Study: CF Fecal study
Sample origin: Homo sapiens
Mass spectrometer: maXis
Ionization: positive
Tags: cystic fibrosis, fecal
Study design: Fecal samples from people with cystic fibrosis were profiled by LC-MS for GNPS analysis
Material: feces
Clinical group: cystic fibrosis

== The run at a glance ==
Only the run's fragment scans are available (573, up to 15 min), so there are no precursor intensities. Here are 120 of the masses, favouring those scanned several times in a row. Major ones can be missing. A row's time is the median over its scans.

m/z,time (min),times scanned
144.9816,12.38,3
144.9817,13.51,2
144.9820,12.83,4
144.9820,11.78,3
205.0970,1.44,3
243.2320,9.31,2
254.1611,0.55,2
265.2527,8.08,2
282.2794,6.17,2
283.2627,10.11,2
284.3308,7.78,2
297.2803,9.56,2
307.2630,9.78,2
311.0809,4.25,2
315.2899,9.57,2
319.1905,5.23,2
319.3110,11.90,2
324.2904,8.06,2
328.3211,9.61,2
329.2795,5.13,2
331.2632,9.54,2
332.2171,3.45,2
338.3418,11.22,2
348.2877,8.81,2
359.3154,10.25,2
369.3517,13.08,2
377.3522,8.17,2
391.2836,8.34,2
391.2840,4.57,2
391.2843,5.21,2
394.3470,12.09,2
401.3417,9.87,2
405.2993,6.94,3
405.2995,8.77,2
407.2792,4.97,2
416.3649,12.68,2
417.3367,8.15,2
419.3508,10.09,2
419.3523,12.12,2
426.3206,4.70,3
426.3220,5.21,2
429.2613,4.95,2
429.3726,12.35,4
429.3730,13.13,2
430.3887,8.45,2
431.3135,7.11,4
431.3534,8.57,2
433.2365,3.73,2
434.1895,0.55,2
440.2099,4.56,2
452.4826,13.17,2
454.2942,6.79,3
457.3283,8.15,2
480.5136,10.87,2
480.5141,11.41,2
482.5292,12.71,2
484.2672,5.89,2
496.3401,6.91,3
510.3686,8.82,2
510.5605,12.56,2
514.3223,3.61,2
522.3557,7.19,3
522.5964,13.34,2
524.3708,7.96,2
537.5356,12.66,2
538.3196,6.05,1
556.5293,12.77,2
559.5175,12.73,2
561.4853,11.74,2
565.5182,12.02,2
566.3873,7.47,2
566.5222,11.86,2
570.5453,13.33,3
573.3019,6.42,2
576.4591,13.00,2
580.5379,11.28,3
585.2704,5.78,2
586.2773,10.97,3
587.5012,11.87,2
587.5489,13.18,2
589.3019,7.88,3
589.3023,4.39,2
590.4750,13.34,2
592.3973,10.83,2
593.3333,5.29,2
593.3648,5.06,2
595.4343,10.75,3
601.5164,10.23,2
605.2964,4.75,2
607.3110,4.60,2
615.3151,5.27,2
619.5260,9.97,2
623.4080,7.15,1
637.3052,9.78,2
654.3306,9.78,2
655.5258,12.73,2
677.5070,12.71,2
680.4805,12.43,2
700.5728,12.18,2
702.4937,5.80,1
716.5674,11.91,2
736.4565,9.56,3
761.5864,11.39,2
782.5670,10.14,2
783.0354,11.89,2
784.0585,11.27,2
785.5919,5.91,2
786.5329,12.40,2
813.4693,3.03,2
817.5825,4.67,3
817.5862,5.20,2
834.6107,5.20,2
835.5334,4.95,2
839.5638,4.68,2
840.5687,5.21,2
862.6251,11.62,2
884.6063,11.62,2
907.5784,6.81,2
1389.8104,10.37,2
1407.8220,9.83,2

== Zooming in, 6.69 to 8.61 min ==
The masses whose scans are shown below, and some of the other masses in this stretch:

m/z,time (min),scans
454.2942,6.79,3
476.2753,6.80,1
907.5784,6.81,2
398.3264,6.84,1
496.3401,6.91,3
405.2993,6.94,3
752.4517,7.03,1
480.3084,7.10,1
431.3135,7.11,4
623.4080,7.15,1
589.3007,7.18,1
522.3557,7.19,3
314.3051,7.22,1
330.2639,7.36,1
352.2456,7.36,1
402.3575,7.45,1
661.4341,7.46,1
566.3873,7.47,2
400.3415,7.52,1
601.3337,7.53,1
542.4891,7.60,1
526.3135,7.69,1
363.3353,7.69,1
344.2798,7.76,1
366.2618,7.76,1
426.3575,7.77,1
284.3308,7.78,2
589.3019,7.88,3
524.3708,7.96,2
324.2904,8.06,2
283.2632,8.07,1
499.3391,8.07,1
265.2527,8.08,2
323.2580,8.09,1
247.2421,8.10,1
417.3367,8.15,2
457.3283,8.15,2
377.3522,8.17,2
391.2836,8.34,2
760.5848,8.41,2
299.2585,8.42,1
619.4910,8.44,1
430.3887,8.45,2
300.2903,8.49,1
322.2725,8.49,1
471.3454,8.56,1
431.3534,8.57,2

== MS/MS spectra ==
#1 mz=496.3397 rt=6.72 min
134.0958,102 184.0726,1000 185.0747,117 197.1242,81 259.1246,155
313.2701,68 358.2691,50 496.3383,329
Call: The ion is C24H51NO7P+. (p = 0.99).
Assigned peaks: 496.3383: C24H51NO7P+ (precursor) | 184.0726: C5H15NO4P+ | 134.0958: C9H12N+

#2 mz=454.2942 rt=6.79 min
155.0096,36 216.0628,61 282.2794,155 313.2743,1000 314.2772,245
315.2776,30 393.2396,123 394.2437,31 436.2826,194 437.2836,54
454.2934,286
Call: [M+H]+ of LPE 16:0, C21H44NO7P (rule-based lipid annotation).
Assigned peaks: 454.2934: C21H45NO7P+ (precursor) | 436.2826: C21H43NO6P+ loss of H2O | 393.2396: C19H38O6P+ loss of C2H7NO | 313.2743: C19H37O3+ | 282.2794: C18H36NO+ | 216.0628: C5H15NO6P+

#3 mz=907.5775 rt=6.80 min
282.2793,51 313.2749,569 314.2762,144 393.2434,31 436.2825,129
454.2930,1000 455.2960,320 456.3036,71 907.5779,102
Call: Elutes with scan 2, and together they fit one molecule, C21H44NO7P, as [M+H]+ there and [2M+H]+ here. That would make the ion C42H89N2O14P2+.
Assigned peaks: 907.5779: C42H89N2O14P2+ (precursor) | 282.2793: C18H36NO+

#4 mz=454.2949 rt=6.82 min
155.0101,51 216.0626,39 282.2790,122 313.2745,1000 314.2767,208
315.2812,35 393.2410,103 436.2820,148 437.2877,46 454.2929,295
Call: lysophosphatidylethanolamine; LPE 16:0; C21H44NO7P; [M+H]+.
Assigned peaks: 454.2929: C21H45NO7P+ (precursor) | 436.2820: C21H43NO6P+ loss of H2O | 393.2410: C19H38O6P+ loss of C2H7NO | 313.2745: C19H37O3+ | 282.2790: C18H36NO+ | 155.0101: C3H8O5P+

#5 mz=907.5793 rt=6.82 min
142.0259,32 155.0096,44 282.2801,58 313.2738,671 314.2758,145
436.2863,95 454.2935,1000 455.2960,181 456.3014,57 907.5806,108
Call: Comes out with scan 2, and together they fit one molecule, C21H44NO7P, as [M+H]+ there and [2M+H]+ here. The ion is then C42H89N2O14P2+.
Assigned peaks: 907.5806: C42H89N2O14P2+ (precursor) | 313.2738: C19H37O3+ | 282.2801: C18H36NO+ | 155.0096: C3H8O5P+

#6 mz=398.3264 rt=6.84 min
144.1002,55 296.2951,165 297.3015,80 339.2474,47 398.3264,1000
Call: A weak lead: CAR 16:1, C23H44NO4, [M]+. (p = 0.57).
Assigned peaks: 398.3264: C23H44NO4+ (precursor) | 296.2951: C19H38NO+

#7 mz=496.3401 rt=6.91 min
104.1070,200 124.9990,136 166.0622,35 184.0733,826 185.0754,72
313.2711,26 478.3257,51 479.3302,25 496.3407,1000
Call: LPC 16:0, C24H50NO7P, [M+H]+; lysophosphatidylcholine by its class-specific fragments.
Assigned peaks: 496.3407: C24H51NO7P+ (precursor) | 478.3257: C24H49NO6P+ loss of H2O | 184.0733: C5H15NO4P+ | 166.0622: C5H13NO3P+ | 124.9990: C2H6O4P+ | 104.1070: C5H14NO+

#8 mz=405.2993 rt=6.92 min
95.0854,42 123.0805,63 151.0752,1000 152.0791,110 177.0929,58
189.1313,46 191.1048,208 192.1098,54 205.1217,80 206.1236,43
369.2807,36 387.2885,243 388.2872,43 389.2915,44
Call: Neutral losses: H2O to 387.2885. Low-mass fragments fit 123.0805 C8H11O+.

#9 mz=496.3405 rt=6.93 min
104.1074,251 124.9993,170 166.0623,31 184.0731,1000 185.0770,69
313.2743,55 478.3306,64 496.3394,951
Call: LPC 16:0, C24H50NO7P, [M+H]+; lysophosphatidylcholine by its class-specific fragments.
Assigned peaks: 496.3394: C24H51NO7P+ (precursor) | 478.3306: C24H49NO6P+ loss of H2O | 313.2743: C19H37O3+ | 184.0731: C5H15NO4P+ | 124.9993: C2H6O4P+ | 104.1074: C5H14NO+

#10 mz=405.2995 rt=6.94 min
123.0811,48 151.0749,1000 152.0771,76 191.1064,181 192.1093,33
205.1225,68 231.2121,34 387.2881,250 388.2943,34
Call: The ion is C25H41O4+. (p = 1.00).
Assigned peaks: 387.2881: C25H39O3+ loss of H2O | 205.1225: C13H17O2+ | 191.1064: C12H15O2+ | 151.0749: C9H11O2+ | 123.0811: C8H11O+

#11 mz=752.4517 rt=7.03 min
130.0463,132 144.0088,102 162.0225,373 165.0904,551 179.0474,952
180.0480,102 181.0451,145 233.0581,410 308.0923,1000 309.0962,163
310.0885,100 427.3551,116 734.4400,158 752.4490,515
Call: Likely formula C39H65N3O9S ([M+H]+, ion C39H66N3O9S+). (p = 0.81).
Assigned peaks: 752.4490: C39H66N3O9S+ (precursor) | 734.4400: C39H64N3O8S+ loss of H2O | 427.3551: C29H47O2+ | 308.0923: C18H14NO4+ | 181.0451: C4H9N2O6+ | 165.0904: C10H13O2+ | 162.0225: C5H8NO3S+

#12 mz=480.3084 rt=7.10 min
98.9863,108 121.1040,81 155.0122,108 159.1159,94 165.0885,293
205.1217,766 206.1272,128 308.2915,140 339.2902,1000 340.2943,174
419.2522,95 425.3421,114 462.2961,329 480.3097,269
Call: LPE 18:1, C23H46NO7P, [M+H]+; lysophosphatidylethanolamine by its class-specific fragments.
Assigned peaks: 480.3097: C23H47NO7P+ (precursor) | 462.2961: C23H45NO6P+ loss of H2O | 339.2902: C21H39O3+ | 205.1217: C13H17O2+ | 159.1159: C12H15+

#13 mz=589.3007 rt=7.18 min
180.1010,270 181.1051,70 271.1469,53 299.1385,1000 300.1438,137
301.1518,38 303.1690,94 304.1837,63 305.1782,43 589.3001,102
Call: [M+H]+ of C33H40N4O6; a weak lead is C=CC1=C(C)C(Cc2[nH]c(Cc3[nH]c(C=C4NC(=O)C(C)=C4CC)c(C)c3CCC(=O)O)c(CCC(=O)O)c2C)NC1=O or something close to it. (p = 0.51).
Assigned peaks: 589.3001: C33H41N4O6+ (precursor) | 303.1690: C17H23N2O3+ | 299.1385: C17H19N2O3+ | 271.1469: C21H19+ | 180.1010: C10H14NO2+

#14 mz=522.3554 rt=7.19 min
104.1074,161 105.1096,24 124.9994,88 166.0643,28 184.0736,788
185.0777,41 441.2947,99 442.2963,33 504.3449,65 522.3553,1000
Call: lysophosphatidylcholine; LPC 18:1; C26H52NO7P; [M+H]+. The chain is known only by its carbons and double bonds.
Assigned peaks: 522.3553: C26H53NO7P+ (precursor) | 504.3449: C26H51NO6P+ loss of H2O | 441.2947: C21H46O7P+ loss of C5H7N | 184.0736: C5H15NO4P+ | 124.9994: C2H6O4P+ | 104.1074: C5H14NO+

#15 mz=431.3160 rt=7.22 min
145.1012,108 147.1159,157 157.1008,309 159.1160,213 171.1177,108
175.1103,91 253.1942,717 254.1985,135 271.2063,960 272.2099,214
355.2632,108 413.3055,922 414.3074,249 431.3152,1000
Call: The ion is C27H43O4+. (p = 1.00). Class: Steroids and steroid derivatives.
Assigned peaks: 431.3152: C27H43O4+ (precursor) | 413.3055: C27H41O3+ loss of H2O | 355.2632: C24H35O2+ loss of C3H8O2 | 271.2063: C19H27O+ | 253.1942: C19H25+ | 175.1103: C12H15O+ | 159.1160: C12H15+ | 157.1008: C12H13+ | 147.1159: C11H15+ | 145.1012: C11H13+

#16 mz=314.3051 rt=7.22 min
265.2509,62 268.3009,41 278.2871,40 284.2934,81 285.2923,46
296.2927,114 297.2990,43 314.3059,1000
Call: Likely the lipid SPB 19:1;O2 (C19H39NO2, [M+H]+). (p = 0.70).
Assigned peaks: 314.3059: C19H40NO2+ (precursor) | 296.2927: C19H38NO+ loss of H2O | 284.2934: C18H38NO+ loss of CH2O | 268.3009: C18H38N+ loss of CH2O2 | 265.2509: C18H33O+

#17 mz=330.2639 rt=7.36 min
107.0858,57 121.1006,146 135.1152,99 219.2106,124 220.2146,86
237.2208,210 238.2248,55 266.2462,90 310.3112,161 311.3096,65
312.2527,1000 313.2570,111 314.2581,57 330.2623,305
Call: Likely formula C18H35NO4 ([M+H]+, ion C18H36NO4+). (p = 0.93). Class: Carboxylic acids and derivatives.
Assigned peaks: 330.2623: C18H36NO4+ (precursor) | 312.2527: C18H34NO3+ loss of H2O | 266.2462: C17H32NO+ loss of CH2O2 + H2O | 237.2208: C16H29O+ loss of C2H7NO3 | 219.2106: C16H27+ | 121.1006: C9H13+ | 107.0858: C8H11+

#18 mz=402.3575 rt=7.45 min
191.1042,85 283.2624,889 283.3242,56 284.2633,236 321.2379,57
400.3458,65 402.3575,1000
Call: Best ion formula, uncertain: C23H48NO4+. A better scan would help confirm this. (p = 0.75).
Assigned peaks: 402.3575: C23H48NO4+ (precursor) | 283.2624: C18H35O2+

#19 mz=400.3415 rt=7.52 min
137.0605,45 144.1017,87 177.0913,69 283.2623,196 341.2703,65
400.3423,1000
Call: The ion is C23H46NO4+. (p = 0.98).
Assigned peaks: 400.3423: C23H46NO4+ (precursor) | 283.2623: C18H35O2+ | 177.0913: C11H13O2+ | 144.1017: C7H14NO2+

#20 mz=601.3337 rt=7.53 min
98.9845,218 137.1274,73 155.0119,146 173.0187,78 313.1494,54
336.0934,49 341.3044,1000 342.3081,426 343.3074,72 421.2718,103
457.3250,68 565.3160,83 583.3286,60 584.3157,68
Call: A weak lead: LPI 18:0, C27H53O12P, [M+H]+. This ion alone may not settle the call. (p = 0.69).
Assigned peaks: 421.2718: C21H42O6P+ | 341.3044: C21H41O3+ | 313.1494: C12H25O9+ | 98.9845: H4O4P+

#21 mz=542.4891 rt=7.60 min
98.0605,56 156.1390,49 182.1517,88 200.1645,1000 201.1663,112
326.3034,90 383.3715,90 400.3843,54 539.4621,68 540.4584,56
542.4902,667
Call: Best ion formula, uncertain: C31H64N3O4+. (p = 0.58).
Assigned peaks: 542.4902: C31H64N3O4+ (precursor) | 326.3034: C20H40NO2+ | 200.1645: C11H22NO2+ | 98.0605: C5H8NO+

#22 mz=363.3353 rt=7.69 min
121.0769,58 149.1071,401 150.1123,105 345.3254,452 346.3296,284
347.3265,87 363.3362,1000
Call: Neutral losses: H2O to 345.3254. Low-mass fragments fit 149.1071 C9H13N2+.

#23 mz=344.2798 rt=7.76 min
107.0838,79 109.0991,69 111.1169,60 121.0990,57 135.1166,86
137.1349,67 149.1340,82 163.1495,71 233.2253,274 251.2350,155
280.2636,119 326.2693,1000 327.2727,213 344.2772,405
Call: The ion is C19H38NO4+. (p = 1.00).
Assigned peaks: 344.2772: C19H38NO4+ (precursor) | 326.2693: C19H36NO3+ loss of H2O | 280.2636: C18H34NO+ loss of CH2O2 + H2O | 251.2350: C17H31O+ loss of C2H7NO3 | 233.2253: C17H29+ | 135.1166: C10H15+ | 111.1169: C8H15+

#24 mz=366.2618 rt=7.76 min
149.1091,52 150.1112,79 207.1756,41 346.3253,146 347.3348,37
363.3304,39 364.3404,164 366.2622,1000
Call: The ion is C19H37NNaO4+. This ion alone may not settle the call.

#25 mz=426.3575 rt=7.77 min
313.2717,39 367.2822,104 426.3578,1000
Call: The ion is C25H48NO4+. A better scan would help confirm this. (p = 0.93).
Assigned peaks: 426.3578: C25H48NO4+ (precursor) | 367.2822: C22H39O4+ loss of C3H9N | 313.2717: C19H37O3+

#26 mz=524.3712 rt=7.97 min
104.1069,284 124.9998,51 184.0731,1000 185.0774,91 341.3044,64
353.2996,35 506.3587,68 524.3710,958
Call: Level 3: LPC 18:0 | C26H54NO7P | [M+H]+.
Assigned peaks: 524.3710: C26H55NO7P+ (precursor) | 506.3587: C26H53NO6P+ loss of H2O | 341.3044: C21H41O3+ | 184.0731: C5H15NO4P+ | 124.9998: C2H6O4P+ | 104.1069: C5H14NO+

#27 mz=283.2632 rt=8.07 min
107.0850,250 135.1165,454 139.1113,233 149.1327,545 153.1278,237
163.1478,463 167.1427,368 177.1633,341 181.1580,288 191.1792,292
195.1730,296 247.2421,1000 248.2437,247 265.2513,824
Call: The ion is C18H35O2+. (p = 1.00).
Assigned peaks: 265.2513: C18H33O+ loss of H2O | 247.2421: C18H31+ loss of 2 H2O | 195.1730: C13H23O+ loss of C5H12O | 181.1580: C12H21O+ | 167.1427: C11H19O+ | 153.1278: C10H17O+ | 149.1327: C11H17+ | 139.1113: C9H15O+ | 135.1165: C10H15+ | 107.0850: C8H11+

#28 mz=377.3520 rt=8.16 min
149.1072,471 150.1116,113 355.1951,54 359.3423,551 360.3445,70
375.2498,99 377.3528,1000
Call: Likely formula C24H44N2O ([M+H]+, ion C24H45N2O+). (p = 0.92).
Assigned peaks: 377.3528: C24H45N2O+ (precursor) | 359.3423: C24H43N2+ loss of H2O | 149.1072: C9H13N2+

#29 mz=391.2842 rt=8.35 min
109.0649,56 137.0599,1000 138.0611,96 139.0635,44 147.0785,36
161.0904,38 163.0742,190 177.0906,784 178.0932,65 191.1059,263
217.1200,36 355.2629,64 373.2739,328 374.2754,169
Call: The ion is C24H39O4+. (p = 0.99).
Assigned peaks: 373.2739: C24H37O3+ loss of H2O | 355.2629: C24H35O2+ loss of 2 H2O | 191.1059: C12H15O2+ | 177.0906: C11H13O2+ | 163.0742: C10H11O2+ | 137.0599: C8H9O2+ | 109.0649: C7H9O+

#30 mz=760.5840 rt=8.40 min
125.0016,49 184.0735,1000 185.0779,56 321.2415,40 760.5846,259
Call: Lipid: PC 34:1 (C42H82NO8P, [M+H]+).
Assigned peaks: 760.5846: C42H83NO8P+ (precursor) | 184.0735: C5H15NO4P+

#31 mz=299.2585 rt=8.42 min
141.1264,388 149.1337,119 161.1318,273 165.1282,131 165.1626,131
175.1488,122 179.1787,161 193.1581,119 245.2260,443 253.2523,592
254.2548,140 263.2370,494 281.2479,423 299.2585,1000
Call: The ion is C18H35O3+. (p = 1.00).
Assigned peaks: 299.2585: C18H35O3+ (precursor) | 281.2479: C18H33O2+ loss of H2O | 263.2370: C18H31O+ loss of 2 H2O | 253.2523: C17H33O+ loss of CH2O2 | 245.2260: C18H29+ loss of 3 H2O | 179.1787: C13H23+ | 165.1626: C12H21+ | 161.1318: C12H17+ | 141.1264: C9H17O+

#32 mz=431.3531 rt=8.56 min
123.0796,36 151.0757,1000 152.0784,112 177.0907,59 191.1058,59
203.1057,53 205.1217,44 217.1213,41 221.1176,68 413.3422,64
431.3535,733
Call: The ion is C28H47O3+. (p = 1.00). Class: Prenol lipids.
Assigned peaks: 431.3535: C28H47O3+ (precursor) | 413.3422: C28H45O2+ loss of H2O | 221.1176: C13H17O3+ | 217.1213: C14H17O2+ | 205.1217: C13H17O2+ | 203.1057: C13H15O2+ | 191.1058: C12H15O2+ | 177.0907: C11H13O2+ | 151.0757: C9H11O2+

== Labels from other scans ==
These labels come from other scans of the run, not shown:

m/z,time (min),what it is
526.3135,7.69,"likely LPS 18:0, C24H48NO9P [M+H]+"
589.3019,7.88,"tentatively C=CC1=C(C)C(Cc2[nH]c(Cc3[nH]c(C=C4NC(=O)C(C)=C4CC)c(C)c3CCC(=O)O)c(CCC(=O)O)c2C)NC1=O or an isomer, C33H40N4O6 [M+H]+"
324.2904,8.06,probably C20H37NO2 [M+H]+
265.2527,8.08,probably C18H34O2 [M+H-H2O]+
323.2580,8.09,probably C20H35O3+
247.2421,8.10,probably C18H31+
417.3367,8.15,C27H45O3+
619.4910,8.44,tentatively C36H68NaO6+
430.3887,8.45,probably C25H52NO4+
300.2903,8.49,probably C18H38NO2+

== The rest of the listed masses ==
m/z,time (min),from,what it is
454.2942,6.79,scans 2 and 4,"LPE 16:0, C21H44NO7P [M+H]+"
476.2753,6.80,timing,probably [M+Na]+ of the molecule that gives 454.2942 (LPE 16:0)
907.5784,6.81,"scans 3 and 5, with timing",probably [2M+H]+ of the molecule that gives 454.2942 (LPE 16:0)
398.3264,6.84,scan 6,"tentatively CAR 16:1, C23H44NO4 [M]+"
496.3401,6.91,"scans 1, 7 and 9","LPC 16:0, C24H50NO7P [M+H]+"
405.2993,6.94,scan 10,C25H41O4+
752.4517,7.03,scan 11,probably C39H65N3O9S [M+H]+
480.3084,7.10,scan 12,"LPE 18:1, C23H46NO7P [M+H]+"
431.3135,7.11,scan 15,C27H43O4+
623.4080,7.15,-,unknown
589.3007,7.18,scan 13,"tentatively C=CC1=C(C)C(Cc2[nH]c(Cc3[nH]c(C=C4NC(=O)C(C)=C4CC)c(C)c3CCC(=O)O)c(CCC(=O)O)c2C)NC1=O or an isomer, C33H40N4O6 [M+H]+"
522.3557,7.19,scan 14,"LPC 18:1, C26H52NO7P [M+H]+"
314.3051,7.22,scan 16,"likely SPB 19:1;O2, C19H39NO2 [M+H]+"
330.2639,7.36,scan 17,probably C18H35NO4 [M+H]+
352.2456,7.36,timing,probably [M+Na]+ of the molecule that gives 330.2639 (C18H35NO4)
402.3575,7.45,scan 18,tentatively C23H48NO4+
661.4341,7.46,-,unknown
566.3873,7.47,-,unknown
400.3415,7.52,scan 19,C23H46NO4+
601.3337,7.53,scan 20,"tentatively LPI 18:0, C27H53O12P [M+H]+"
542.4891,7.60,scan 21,tentatively C31H64N3O4+
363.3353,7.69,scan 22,unknown
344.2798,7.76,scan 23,C19H38NO4+
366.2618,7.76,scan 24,probably C19H37NNaO4+
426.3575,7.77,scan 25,probably C25H48NO4+
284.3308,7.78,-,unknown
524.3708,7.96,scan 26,"LPC 18:0, C26H54NO7P [M+H]+"
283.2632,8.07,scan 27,C18H35O2+
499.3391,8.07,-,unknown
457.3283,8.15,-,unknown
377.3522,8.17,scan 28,probably C24H44N2O [M+H]+
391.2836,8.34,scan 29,C24H39O4+
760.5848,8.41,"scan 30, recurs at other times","PC 34:1, C42H82NO8P [M+H]+ (perhaps background, or a peak's tail)"
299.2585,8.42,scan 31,C18H35O3+
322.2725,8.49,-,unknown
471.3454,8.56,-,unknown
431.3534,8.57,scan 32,C28H47O3+

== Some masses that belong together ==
- At 6.79 min, 3 masses probably come from one molecule, LPE 16:0 (C21H44NO7P): 454.2942 [M+H]+, 476.2753 [M+Na]+ and 907.5784 [2M+H]+.
- At 7.36 min, 2 masses probably come from one molecule, C18H35NO4: 330.2639 [M+H]+ and 352.2456 [M+Na]+.